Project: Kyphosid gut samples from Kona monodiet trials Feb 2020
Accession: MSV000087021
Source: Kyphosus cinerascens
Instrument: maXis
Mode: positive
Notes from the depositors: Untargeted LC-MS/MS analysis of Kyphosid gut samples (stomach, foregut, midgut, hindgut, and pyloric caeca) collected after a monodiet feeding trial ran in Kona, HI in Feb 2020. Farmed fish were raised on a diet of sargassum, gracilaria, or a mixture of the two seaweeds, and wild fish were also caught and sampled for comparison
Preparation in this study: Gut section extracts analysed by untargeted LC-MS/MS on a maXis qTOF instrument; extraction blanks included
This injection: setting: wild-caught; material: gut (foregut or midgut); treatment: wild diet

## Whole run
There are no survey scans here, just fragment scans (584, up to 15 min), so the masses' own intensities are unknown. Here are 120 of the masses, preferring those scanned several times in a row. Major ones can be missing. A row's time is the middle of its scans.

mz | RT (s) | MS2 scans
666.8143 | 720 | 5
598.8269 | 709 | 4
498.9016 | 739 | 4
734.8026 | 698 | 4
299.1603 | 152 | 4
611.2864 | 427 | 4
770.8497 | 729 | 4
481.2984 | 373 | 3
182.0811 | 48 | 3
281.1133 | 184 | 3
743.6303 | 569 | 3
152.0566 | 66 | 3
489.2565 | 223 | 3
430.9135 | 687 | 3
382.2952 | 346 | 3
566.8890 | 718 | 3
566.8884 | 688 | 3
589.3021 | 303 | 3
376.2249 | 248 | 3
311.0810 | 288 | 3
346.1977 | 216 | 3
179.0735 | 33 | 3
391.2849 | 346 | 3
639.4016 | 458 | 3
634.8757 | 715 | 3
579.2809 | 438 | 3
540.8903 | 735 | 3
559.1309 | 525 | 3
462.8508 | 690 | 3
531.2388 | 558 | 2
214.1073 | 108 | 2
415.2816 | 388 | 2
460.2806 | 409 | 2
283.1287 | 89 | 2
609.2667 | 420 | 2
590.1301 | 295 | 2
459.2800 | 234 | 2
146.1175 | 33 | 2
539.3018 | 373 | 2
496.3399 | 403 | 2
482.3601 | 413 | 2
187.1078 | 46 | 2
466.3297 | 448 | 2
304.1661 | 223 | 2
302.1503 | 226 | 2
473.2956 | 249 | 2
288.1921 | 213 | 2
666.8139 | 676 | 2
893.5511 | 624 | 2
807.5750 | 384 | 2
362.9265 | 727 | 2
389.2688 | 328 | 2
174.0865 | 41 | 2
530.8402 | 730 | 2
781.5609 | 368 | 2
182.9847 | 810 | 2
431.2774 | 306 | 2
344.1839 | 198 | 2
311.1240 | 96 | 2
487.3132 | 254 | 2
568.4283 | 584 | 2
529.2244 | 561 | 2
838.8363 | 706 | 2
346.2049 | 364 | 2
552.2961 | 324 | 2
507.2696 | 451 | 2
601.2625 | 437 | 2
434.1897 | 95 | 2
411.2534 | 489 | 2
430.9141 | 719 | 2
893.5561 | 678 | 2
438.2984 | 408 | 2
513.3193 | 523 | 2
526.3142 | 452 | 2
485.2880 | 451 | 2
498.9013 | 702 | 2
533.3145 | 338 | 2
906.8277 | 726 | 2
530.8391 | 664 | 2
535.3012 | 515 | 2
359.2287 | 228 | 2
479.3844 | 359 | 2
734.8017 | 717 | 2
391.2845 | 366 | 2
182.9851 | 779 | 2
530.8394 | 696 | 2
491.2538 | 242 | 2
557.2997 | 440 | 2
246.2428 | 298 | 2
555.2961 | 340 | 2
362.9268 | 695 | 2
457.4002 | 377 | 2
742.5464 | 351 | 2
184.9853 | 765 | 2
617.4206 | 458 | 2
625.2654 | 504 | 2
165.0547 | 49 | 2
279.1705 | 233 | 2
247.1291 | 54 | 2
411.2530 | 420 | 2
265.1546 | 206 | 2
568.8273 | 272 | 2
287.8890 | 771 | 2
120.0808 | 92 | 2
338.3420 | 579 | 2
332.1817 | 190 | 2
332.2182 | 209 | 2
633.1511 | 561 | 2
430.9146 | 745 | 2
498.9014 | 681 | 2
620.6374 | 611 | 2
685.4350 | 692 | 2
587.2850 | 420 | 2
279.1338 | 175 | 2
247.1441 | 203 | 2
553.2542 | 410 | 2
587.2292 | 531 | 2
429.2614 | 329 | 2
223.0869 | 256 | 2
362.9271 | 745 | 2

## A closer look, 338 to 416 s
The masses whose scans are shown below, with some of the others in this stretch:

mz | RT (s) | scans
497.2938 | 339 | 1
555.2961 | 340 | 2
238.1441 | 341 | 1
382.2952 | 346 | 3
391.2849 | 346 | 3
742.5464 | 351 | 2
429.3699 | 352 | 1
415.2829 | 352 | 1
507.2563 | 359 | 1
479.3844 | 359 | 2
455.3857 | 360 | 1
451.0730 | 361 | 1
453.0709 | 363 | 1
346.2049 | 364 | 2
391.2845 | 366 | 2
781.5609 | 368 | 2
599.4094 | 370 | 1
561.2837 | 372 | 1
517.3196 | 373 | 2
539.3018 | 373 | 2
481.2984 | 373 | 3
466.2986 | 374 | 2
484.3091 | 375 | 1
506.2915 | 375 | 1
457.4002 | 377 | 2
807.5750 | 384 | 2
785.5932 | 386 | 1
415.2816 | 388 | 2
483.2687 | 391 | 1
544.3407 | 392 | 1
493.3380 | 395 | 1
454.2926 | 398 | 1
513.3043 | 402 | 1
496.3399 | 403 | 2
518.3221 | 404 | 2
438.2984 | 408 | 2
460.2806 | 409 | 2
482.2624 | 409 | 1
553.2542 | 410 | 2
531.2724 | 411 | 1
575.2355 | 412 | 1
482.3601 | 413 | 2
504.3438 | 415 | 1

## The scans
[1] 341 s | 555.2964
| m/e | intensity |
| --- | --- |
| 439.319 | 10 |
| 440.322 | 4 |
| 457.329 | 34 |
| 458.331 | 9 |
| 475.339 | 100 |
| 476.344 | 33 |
Likely formula C27H48O8S ([M+Na]+, ion C27H48NaO8S+). Confidence 0.99. Class: Steroids and steroid derivatives.
Peak formulas, by exact mass:
  475.339 C27H48NaO5+ (loss of SO3)
  457.329 C27H46NaO4+ (loss of H2O4S)

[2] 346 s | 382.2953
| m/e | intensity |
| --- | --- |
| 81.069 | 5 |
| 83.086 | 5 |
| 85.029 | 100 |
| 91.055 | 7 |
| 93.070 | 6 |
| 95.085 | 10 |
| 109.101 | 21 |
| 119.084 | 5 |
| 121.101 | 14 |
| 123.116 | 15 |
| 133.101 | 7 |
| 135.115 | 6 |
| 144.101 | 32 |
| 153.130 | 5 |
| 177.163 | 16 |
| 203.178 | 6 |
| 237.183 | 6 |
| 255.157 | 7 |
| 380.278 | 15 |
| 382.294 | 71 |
Ion formula C22H40NO4+; adduct and structure open. Confidence 1.00.
Peak formulas, by exact mass:
  382.294 C22H40NO4+ (precursor)
  177.163 C13H21+
  144.101 C7H14NO2+
  133.101 C10H13+
  123.116 C9H15+
  121.101 C9H13+
  109.101 C8H13+
  95.085 C7H11+
  93.070 C7H9+
  91.055 C7H7+
  85.029 C4H5O2+
  83.086 C6H11+
  81.069 C6H9+

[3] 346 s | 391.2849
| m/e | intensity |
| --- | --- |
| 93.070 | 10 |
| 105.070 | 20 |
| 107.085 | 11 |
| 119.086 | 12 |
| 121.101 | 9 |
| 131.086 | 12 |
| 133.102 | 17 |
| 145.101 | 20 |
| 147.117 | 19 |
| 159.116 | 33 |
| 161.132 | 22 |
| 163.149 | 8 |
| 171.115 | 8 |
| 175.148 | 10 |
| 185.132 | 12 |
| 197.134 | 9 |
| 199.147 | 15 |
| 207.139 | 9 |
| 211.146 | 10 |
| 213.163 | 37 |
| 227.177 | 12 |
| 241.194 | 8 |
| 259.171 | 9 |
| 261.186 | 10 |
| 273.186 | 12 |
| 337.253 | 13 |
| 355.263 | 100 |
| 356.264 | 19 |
Likely formula C24H38O4 ([M+H]+, ion C24H39O4+). Confidence 0.78. Class: Steroids and steroid derivatives.
Ranked candidates:
  CC(CCC(=O)O)C1CCC2C3CC(=O)C4CC(O)CCC4(C)C3CCC12C as [M+H]+ 16%
  3beta,7beta-Dihydroxychol-5-en-24-oic Acid, CC(CCC(=O)O)C1CCC2C3C(O)C=C4CC(O)CCC4(C)C3CCC12C as [M+H]+ 6%
  Muricholic acid, CC(CCC(=O)O)C1CCC2C3C(O)C(O)C4CC(O)CCC4(C)C3CCC12C as [M+H-H2O]+ 4%
  12alpha-hydroxy-3-oxo-5beta-cholan-24-oate, CC(CCC(=O)O)C1CCC2C3CCC4CC(=O)CCC4(C)C3CC(O)C12C as [M+H]+ 4%
  something else 70%
Peak formulas, by exact mass:
  355.263 C24H35O2+ (loss of 2 H2O)
  337.253 C24H33O+ (loss of 3 H2O)
  273.186 C18H25O2+
  261.186 C17H25O2+
  241.194 C18H25+
  213.163 C16H21+
  207.139 C13H19O2+
  199.147 C15H19+
  185.132 C14H17+
  175.148 C13H19+
  163.149 C12H19+
  161.132 C12H17+
  159.116 C12H15+
  147.117 C11H15+
  145.101 C11H13+
  133.102 C10H13+
  131.086 C10H11+
  121.101 C9H13+
  119.086 C9H11+
  107.085 C8H11+
  105.070 C8H9+
  93.070 C7H9+

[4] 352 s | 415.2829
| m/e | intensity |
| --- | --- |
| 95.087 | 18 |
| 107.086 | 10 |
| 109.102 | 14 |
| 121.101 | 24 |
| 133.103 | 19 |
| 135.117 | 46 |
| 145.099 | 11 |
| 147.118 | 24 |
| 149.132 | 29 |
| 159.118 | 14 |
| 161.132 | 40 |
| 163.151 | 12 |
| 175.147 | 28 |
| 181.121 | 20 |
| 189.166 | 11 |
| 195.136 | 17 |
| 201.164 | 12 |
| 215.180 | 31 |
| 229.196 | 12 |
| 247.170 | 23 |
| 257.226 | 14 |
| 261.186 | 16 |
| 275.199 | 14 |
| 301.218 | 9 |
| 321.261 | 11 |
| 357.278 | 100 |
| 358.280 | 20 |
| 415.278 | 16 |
[M+Na]+ of C24H40O4; probably ChenoDeoxyCholic acid, CC(CCC(=O)O)C1CCC2C3C(O)CC4CC(O)CCC4(C)C3CCC12C or a near isomer. Confidence 0.89. Class: Steroids and steroid derivatives.
Peak formulas, by exact mass:
  415.278 C24H40NaO4+ (precursor)
  357.278 C24H37O2+
  261.186 C17H25O2+
  257.226 C19H29+
  215.180 C16H23+
  201.164 C15H21+
  195.136 C10H20NaO2+
  181.121 C11H17O2+
  175.147 C13H19+
  161.132 C12H17+
  149.132 C11H17+
  135.117 C10H15+
  121.101 C9H13+
  109.102 C8H13+
  107.086 C8H11+

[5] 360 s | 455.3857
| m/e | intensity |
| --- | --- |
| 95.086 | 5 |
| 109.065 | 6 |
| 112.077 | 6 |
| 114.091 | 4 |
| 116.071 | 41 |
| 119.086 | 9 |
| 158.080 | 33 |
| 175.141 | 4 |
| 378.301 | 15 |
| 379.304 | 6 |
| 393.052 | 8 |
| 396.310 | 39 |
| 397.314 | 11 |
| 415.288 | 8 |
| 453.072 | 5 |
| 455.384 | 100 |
Low-mass fragments fit 119.086 C9H11+, 116.071 C5H10NO2+, 109.065 C7H9O+, 95.086 C7H11+.

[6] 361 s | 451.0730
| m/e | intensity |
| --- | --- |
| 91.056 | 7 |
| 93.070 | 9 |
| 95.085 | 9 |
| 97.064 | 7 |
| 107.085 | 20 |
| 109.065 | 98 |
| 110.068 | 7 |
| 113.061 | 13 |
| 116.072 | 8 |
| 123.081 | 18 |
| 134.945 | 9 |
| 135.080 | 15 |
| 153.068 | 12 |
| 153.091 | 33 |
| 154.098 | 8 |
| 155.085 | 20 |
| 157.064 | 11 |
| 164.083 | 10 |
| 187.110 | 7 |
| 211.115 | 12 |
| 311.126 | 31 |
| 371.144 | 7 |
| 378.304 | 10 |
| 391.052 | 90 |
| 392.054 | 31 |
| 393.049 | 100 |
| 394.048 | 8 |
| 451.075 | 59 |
Mass differences fit C2H4O2 to 391.052. Low-mass fragments fit 153.091 C9H13O2+, 135.080 C9H11O+, 109.065 C7H9O+, 107.085 C8H11+, 93.070 C7H9+.

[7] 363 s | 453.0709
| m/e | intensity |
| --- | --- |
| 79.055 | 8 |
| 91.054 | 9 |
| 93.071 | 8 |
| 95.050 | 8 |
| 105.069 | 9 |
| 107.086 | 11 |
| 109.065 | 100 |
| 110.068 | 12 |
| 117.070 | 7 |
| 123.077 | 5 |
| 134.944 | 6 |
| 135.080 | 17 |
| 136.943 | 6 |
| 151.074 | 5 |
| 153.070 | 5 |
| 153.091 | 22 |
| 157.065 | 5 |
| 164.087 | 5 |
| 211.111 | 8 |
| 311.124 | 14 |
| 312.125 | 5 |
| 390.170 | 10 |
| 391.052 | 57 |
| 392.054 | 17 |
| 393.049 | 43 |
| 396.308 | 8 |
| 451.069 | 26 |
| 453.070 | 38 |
Mass differences fit C2H4O2 to 393.049. Low-mass fragments fit 135.080 C9H11O+, 117.070 C9H9+, 109.065 C7H9O+, 107.086 C8H11+, 105.069 C8H9+, 95.050 C6H7O+, 91.054 C7H7+.

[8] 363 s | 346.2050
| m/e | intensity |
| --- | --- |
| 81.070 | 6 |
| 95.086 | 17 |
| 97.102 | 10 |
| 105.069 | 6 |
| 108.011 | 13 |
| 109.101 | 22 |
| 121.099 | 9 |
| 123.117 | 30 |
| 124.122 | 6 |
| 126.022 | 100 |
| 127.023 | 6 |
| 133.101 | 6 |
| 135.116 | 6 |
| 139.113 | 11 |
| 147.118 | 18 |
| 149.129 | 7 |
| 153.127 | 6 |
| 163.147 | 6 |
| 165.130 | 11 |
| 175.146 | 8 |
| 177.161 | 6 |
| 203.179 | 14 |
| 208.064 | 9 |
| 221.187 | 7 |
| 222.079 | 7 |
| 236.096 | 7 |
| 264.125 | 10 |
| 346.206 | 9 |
Likely formula C17H31NO4S ([M+H]+, ion C17H32NO4S+). Confidence 0.76.
Ranked candidates for C17H31NO4S [M+H]+:
  CC(C)=CCCC(C)=CCCC(C)CC(=O)NCCS(=O)(=O)O (in silico) 13%
  something else 87%
Peak formulas, by exact mass:
  346.206 C17H32NO4S+ (precursor)
  236.096 C9H18NO4S+
  222.079 C8H16NO4S+
  208.064 C7H14NO4S+
  203.179 C15H23+
  163.147 C12H19+
  153.127 C10H17O+
  147.118 C11H15+
  139.113 C9H15O+
  135.116 C10H15+
  133.101 C10H13+
  126.022 C2H8NO3S+
  123.117 C9H15+
  109.101 C8H13+
  108.011 C2H6NO2S+
  95.086 C7H11+
  81.070 C6H9+

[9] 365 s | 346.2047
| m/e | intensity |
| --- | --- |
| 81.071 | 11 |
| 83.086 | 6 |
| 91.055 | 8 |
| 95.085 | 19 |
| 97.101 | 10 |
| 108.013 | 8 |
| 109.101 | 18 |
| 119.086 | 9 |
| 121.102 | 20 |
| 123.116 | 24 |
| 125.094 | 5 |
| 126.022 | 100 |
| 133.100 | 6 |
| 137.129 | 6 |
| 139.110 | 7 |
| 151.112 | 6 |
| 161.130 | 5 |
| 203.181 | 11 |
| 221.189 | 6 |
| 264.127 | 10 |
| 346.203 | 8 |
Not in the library, but it fragments like FA 11:1 amide of taurine offset by +54.0470 = +C4H6. So [M+H]+ of C17H31NO4S. The link is tentative.
Peak formulas, by exact mass:
  346.203 C17H32NO4S+ (precursor)
  221.189 C15H25O+
  151.112 C10H15O+
  126.022 C2H8NO3S+
  123.116 C9H15+
  121.102 C9H13+
  109.101 C8H13+
  97.101 C7H13+
  95.085 C7H11+
  91.055 C7H7+
  83.086 C6H11+
  81.071 C6H9+

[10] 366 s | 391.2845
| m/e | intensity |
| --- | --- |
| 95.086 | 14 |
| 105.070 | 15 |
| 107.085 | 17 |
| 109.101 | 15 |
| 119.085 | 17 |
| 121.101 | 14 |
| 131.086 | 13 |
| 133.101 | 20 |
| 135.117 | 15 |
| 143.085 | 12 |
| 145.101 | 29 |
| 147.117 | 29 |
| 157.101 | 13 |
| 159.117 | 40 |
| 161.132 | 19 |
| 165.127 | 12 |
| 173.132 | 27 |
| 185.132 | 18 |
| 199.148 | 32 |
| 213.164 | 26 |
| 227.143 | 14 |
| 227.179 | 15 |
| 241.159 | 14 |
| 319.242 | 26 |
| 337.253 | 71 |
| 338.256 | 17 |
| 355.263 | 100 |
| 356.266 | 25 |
Ion formula C24H39O4+; adduct and structure open. Confidence 1.00. Class: Steroids and steroid derivatives. May be an in-source fragment.
Peak formulas, by exact mass:
  355.263 C24H35O2+ (loss of 2 H2O)
  337.253 C24H33O+ (loss of 3 H2O)
  319.242 C24H31+
  227.179 C17H23+
  213.164 C16H21+
  199.148 C15H19+
  185.132 C14H17+
  173.132 C13H17+
  165.127 C11H17O+
  161.132 C12H17+
  159.117 C12H15+
  157.101 C12H13+
  147.117 C11H15+
  145.101 C11H13+
  143.085 C11H11+
  135.117 C10H15+
  133.101 C10H13+
  131.086 C10H11+
  121.101 C9H13+
  119.085 C9H11+
  109.101 C8H13+
  107.085 C8H11+
  105.070 C8H9+
  95.086 C7H11+

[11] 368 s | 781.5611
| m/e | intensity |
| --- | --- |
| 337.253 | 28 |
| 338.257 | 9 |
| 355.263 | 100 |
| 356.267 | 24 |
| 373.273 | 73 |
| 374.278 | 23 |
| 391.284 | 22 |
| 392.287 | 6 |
Ion formula C48H77O8+; adduct and structure open. Confidence 1.00. Class: Steroids and steroid derivatives.
Peak formulas, by exact mass:
  391.284 C24H39O4+
  373.273 C24H37O3+
  355.263 C24H35O2+
  337.253 C24H33O+

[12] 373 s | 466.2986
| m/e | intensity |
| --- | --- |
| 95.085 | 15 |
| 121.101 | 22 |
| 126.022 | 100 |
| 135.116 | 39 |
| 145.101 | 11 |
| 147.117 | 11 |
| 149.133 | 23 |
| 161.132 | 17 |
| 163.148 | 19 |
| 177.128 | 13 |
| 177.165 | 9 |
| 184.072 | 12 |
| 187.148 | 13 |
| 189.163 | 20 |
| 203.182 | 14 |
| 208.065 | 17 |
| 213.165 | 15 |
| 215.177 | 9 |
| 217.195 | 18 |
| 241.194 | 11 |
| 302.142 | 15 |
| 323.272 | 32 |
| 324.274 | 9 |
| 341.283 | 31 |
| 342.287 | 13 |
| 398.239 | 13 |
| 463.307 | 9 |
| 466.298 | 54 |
Ion formula C26H44NO4S+; adduct and structure open. Confidence 1.00. Class: Steroids and steroid derivatives.
Peak formulas, by exact mass:
  466.298 C26H44NO4S+ (precursor)
  341.283 C24H37O+
  302.142 C14H24NO4S+
  217.195 C16H25+
  203.182 C12H27S+
  189.163 C14H21+
  187.148 C14H19+
  177.128 C12H17O+
  163.148 C12H19+
  161.132 C12H17+
  149.133 C11H17+
  147.117 C11H15+
  145.101 C11H13+
  135.116 C10H15+
  126.022 C2H8NO3S+
  121.101 C9H13+
  95.085 C7H11+

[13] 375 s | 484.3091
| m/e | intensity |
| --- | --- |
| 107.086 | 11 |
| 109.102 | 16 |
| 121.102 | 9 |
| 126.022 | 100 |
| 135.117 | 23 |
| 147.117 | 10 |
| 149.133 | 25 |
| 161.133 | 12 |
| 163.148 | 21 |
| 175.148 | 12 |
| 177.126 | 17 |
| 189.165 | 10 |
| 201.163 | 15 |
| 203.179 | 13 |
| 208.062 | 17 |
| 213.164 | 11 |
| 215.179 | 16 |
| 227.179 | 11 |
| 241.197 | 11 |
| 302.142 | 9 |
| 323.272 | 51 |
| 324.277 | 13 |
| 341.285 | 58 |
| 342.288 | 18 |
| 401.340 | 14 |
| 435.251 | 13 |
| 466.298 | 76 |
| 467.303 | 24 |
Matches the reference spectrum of Taurolithocholic acid. Formula C26H45NO5S, ion [M+H]+, structure CC(CCC(=O)NCCS(=O)(=O)O)C1CCC2C3CCC4CC(O)CCC4(C)C3CCC12C. No standard was run, so an isomer is possible. Class: Lipids and lipid-like molecules > Steroids and steroid derivatives.
Peak formulas, by exact mass:
  466.298 C26H44NO4S+ (loss of H2O)
  302.142 C14H24NO4S+
  227.179 C17H23+
  215.179 C16H23+
  213.164 C16H21+
  203.179 C15H23+
  201.163 C15H21+
  175.148 C13H19+
  163.148 C12H19+
  161.133 C12H17+
  149.133 C11H17+
  147.117 C11H15+
  135.117 C10H15+
  126.022 C2H8NO3S+
  121.102 C9H13+
  109.102 C8H13+
  107.086 C8H11+

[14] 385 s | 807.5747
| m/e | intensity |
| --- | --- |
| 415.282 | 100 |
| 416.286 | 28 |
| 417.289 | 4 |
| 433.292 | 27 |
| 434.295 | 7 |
Ion formula C48H80NaO8+; adduct and structure open. Confidence 0.97. Class: Steroids and steroid derivatives.
Peak formulas, by exact mass:
  433.292 C24H42NaO5+
  415.282 C24H40NaO4+

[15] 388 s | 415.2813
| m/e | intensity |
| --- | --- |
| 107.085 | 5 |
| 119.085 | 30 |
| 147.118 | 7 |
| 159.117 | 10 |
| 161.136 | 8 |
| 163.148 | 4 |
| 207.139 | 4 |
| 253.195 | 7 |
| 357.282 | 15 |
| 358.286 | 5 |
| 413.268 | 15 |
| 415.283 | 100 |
Ion formula C24H40NaO4+; adduct and structure open. Confidence 1.00. Class: Steroids and steroid derivatives. May be an in-source fragment.
Peak formulas, by exact mass:
  415.283 C24H40NaO4+ (precursor)
  207.139 C13H19O2+
  163.148 C12H19+
  159.117 C12H15+
  119.085 C9H11+
  107.085 C8H11+

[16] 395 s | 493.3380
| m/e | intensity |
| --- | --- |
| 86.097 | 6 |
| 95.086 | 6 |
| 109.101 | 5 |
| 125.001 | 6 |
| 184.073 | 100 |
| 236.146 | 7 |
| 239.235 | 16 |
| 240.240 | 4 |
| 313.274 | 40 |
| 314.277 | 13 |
Mass differences fit C6H12O6 to 313.274. Low-mass fragments fit 109.101 C8H13+, 95.086 C7H11+, 86.097 C5H12N+.

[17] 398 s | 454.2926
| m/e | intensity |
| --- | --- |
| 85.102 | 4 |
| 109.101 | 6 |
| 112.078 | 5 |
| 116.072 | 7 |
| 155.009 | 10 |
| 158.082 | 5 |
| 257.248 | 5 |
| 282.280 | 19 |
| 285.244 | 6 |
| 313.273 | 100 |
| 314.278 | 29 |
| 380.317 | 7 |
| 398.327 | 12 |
Lipid: LPE 16:0 (C21H44NO7P, [M+H]+). Branching and the place of the chain on the backbone are not determined.
Peak formulas, by exact mass:
  313.273 C19H37O3+
  282.280 C18H36NO+
  257.248 C16H33O2+
  158.082 C7H12NO3+
  109.101 C8H13+
  85.102 C6H13+

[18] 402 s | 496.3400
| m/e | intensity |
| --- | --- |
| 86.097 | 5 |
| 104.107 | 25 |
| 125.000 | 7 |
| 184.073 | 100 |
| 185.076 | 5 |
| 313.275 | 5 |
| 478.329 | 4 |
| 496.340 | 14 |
[M+H]+ of LPC 16:0, C24H50NO7P (rule-based lipid annotation). The spectrum gives chain length, not branching or attachment site.
Peak formulas, by exact mass:
  496.340 C24H51NO7P+ (precursor)
  478.329 C24H49NO6P+ (loss of H2O)
  184.073 C5H15NO4P+
  125.000 C2H6O4P+
  104.107 C5H14NO+
  86.097 C5H12N+

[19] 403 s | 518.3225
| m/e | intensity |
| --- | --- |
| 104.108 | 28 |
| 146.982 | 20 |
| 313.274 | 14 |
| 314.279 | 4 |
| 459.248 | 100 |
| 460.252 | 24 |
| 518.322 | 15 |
Comes out with scan 18, and together they fit one molecule, C24H50NO7P, as [M+H]+ there and [M+Na]+ here. Tentative: LPC 16:0 (C24H50NO7P, [M+Na]+). Class: lysophosphatidylcholine.
Peak formulas, by exact mass:
  518.322 C24H50NNaO7P+ (precursor)
  459.248 C21H41NaO7P+ (loss of C3H9N)
  313.274 C19H37O3+
  146.982 C2H5NaO4P+
  104.108 C5H14NO+

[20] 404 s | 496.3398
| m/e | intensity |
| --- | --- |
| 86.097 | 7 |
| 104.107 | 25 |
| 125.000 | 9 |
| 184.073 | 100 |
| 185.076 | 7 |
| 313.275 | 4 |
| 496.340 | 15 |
Level 3: LPC 16:0 | C24H50NO7P | [M+H]+. The spectrum gives chain length, not branching or attachment site.
Peak formulas, by exact mass:
  496.340 C24H51NO7P+ (precursor)
  313.275 C19H37O3+
  184.073 C5H15NO4P+
  125.000 C2H6O4P+
  104.107 C5H14NO+
  86.097 C5H12N+

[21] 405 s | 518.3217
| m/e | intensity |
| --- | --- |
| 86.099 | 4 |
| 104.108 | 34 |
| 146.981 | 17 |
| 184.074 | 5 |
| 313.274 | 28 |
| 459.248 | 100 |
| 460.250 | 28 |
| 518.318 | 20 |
Comes out with scan 18, and together they fit one molecule, C24H50NO7P, as [M+H]+ there and [M+Na]+ here. Lipid LPC 16:0 (C24H50NO7P, [M+Na]+); chains and positions are not fixed. Confidence 0.96.
Peak formulas, by exact mass:
  518.318 C24H50NNaO7P+ (precursor)
  459.248 C21H41NaO7P+ (loss of C3H9N)
  313.274 C19H37O3+
  184.074 C5H15NO4P+
  146.981 C2H5NaO4P+
  104.108 C5H14NO+

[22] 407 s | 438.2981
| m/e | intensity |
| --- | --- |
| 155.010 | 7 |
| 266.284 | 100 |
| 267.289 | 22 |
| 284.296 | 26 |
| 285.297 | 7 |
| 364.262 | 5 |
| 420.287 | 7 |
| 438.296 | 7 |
LPE O-16:1, C21H44NO6P, [M+H]+ (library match). Double-bond position and branching are not determined. (ether lysophosphatidylethanolamine).
Peak formulas, by exact mass:
  438.296 C21H45NO6P+ (precursor)
  420.287 C21H43NO5P+ (loss of H2O)
  364.262 C18H39NO4P+ (loss of C3H6O2)
  284.296 C18H38NO+
  266.284 C18H36N+
  155.010 C3H8O5P+

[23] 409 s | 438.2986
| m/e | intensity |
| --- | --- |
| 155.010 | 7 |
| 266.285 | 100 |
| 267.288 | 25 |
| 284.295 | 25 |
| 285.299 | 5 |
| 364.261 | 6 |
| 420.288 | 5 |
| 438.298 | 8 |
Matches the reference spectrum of LPE O-16:1: C21H44NO6P, ion [M+H]+. Belongs to ether lysophosphatidylethanolamine.
Peak formulas, by exact mass:
  438.298 C21H45NO6P+ (precursor)
  420.288 C21H43NO5P+ (loss of H2O)
  364.261 C18H39NO4P+ (loss of C3H6O2)
  284.295 C18H38NO+
  266.285 C18H36N+
  155.010 C3H8O5P+

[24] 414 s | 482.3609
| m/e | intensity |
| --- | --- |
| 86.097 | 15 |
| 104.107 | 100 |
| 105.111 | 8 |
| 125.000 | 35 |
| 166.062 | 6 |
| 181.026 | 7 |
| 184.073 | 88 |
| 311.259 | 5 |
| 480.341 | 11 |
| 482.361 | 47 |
C24H52NO6P, seen as [M+H]+: LPC O-16:0. Compound class: ether lysophosphatidylcholine.
Peak formulas, by exact mass:
  482.361 C24H53NO6P+ (precursor)
  184.073 C5H15NO4P+
  166.062 C5H13NO3P+
  125.000 C2H6O4P+
  104.107 C5H14NO+
  86.097 C5H12N+

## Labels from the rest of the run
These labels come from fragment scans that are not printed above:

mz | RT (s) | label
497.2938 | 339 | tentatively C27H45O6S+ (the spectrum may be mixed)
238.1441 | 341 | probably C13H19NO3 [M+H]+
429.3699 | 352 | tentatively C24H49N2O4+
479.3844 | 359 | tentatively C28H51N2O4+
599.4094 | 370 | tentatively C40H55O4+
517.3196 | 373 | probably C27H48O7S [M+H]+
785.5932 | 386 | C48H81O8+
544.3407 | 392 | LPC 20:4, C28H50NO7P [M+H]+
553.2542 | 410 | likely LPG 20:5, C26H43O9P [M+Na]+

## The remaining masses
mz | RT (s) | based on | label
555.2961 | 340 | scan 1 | probably C27H48O8S [M+Na]+
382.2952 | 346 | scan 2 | C22H40NO4+
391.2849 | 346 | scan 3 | probably C24H38O4 [M+H]+
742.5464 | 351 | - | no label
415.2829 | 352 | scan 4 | likely ChenoDeoxyCholic acid or an isomer, C24H40O4 [M+Na]+
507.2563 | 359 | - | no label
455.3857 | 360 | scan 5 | no label
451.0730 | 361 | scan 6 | no label
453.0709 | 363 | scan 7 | no label
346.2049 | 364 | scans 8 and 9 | probably C17H31NO4S [M+H]+
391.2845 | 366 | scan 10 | C24H39O4+
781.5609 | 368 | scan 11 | C48H77O8+
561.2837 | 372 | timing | probably [M+2Na-H]+ of the molecule that gives 517.3196 (C27H48O7S)
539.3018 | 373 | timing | probably [M+Na]+ of the molecule that gives 517.3196 (C27H48O7S)
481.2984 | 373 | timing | probably [M+H-2H2O]+ of the molecule that gives 517.3196 (C27H48O7S)
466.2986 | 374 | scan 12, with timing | probably [M+H-H2O]+ of the molecule that gives 484.3091 (putatively Taurolithocholic acid)
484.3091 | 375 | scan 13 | putatively Taurolithocholic acid, C26H45NO5S [M+H]+
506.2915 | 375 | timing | probably [M+Na]+ of the molecule that gives 484.3091 (putatively Taurolithocholic acid)
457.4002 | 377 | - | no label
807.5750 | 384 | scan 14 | C48H80NaO8+
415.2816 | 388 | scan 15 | C24H40NaO4+
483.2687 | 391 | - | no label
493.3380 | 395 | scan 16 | no label
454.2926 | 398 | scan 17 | LPE 16:0, C21H44NO7P [M+H]+
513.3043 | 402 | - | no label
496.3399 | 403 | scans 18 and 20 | LPC 16:0, C24H50NO7P [M+H]+
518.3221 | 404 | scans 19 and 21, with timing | probably [M+Na]+ of the molecule that gives 496.3399 (LPC 16:0)
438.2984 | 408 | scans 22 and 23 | putatively LPE O-16:1, C21H44NO6P [M+H]+
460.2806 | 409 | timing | probably [M+Na]+ of the molecule that gives 438.2984 (putatively LPE O-16:1)
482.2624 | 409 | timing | probably [M+2Na-H]+ of the molecule that gives 438.2984 (putatively LPE O-16:1)
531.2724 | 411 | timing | probably [M+H]+ of the molecule that gives 553.2542 (likely LPG 20:5)
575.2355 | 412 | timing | probably [M+2Na-H]+ of the molecule that gives 553.2542 (likely LPG 20:5)
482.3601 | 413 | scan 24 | putatively LPC O-16:0, C24H52NO6P [M+H]+
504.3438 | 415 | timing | probably [M+Na]+ of the molecule that gives 482.3601 (putatively LPC O-16:0)

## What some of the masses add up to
- At 373 s, 4 masses probably come from one molecule, C27H48O7S: 517.3196 [M+H]+, 539.3018 [M+Na]+, 481.2984 [M+H-2H2O]+ and 561.2837 [M+2Na-H]+.
- At 375 s, 3 masses probably come from one molecule, putatively Taurolithocholic acid (C26H45NO5S): 484.3091 [M+H]+, 506.2915 [M+Na]+ and 466.2986 [M+H-H2O]+.
- At 403 s, 2 masses probably come from one molecule, LPC 16:0 (C24H50NO7P): 496.3399 [M+H]+ and 518.3221 [M+Na]+.
- At 408 s, 3 masses probably come from one molecule, putatively LPE O-16:1 (C21H44NO6P): 438.2984 [M+H]+, 460.2806 [M+Na]+ and 482.2624 [M+2Na-H]+.
- At 410 s, 3 masses probably come from one molecule, likely LPG 20:5 (C26H43O9P): 553.2542 [M+Na]+, 531.2724 [M+H]+ and 575.2355 [M+2Na-H]+.
- At 413 s, 2 masses probably come from one molecule, putatively LPC O-16:0 (C24H52NO6P): 482.3601 [M+H]+ and 504.3438 [M+Na]+.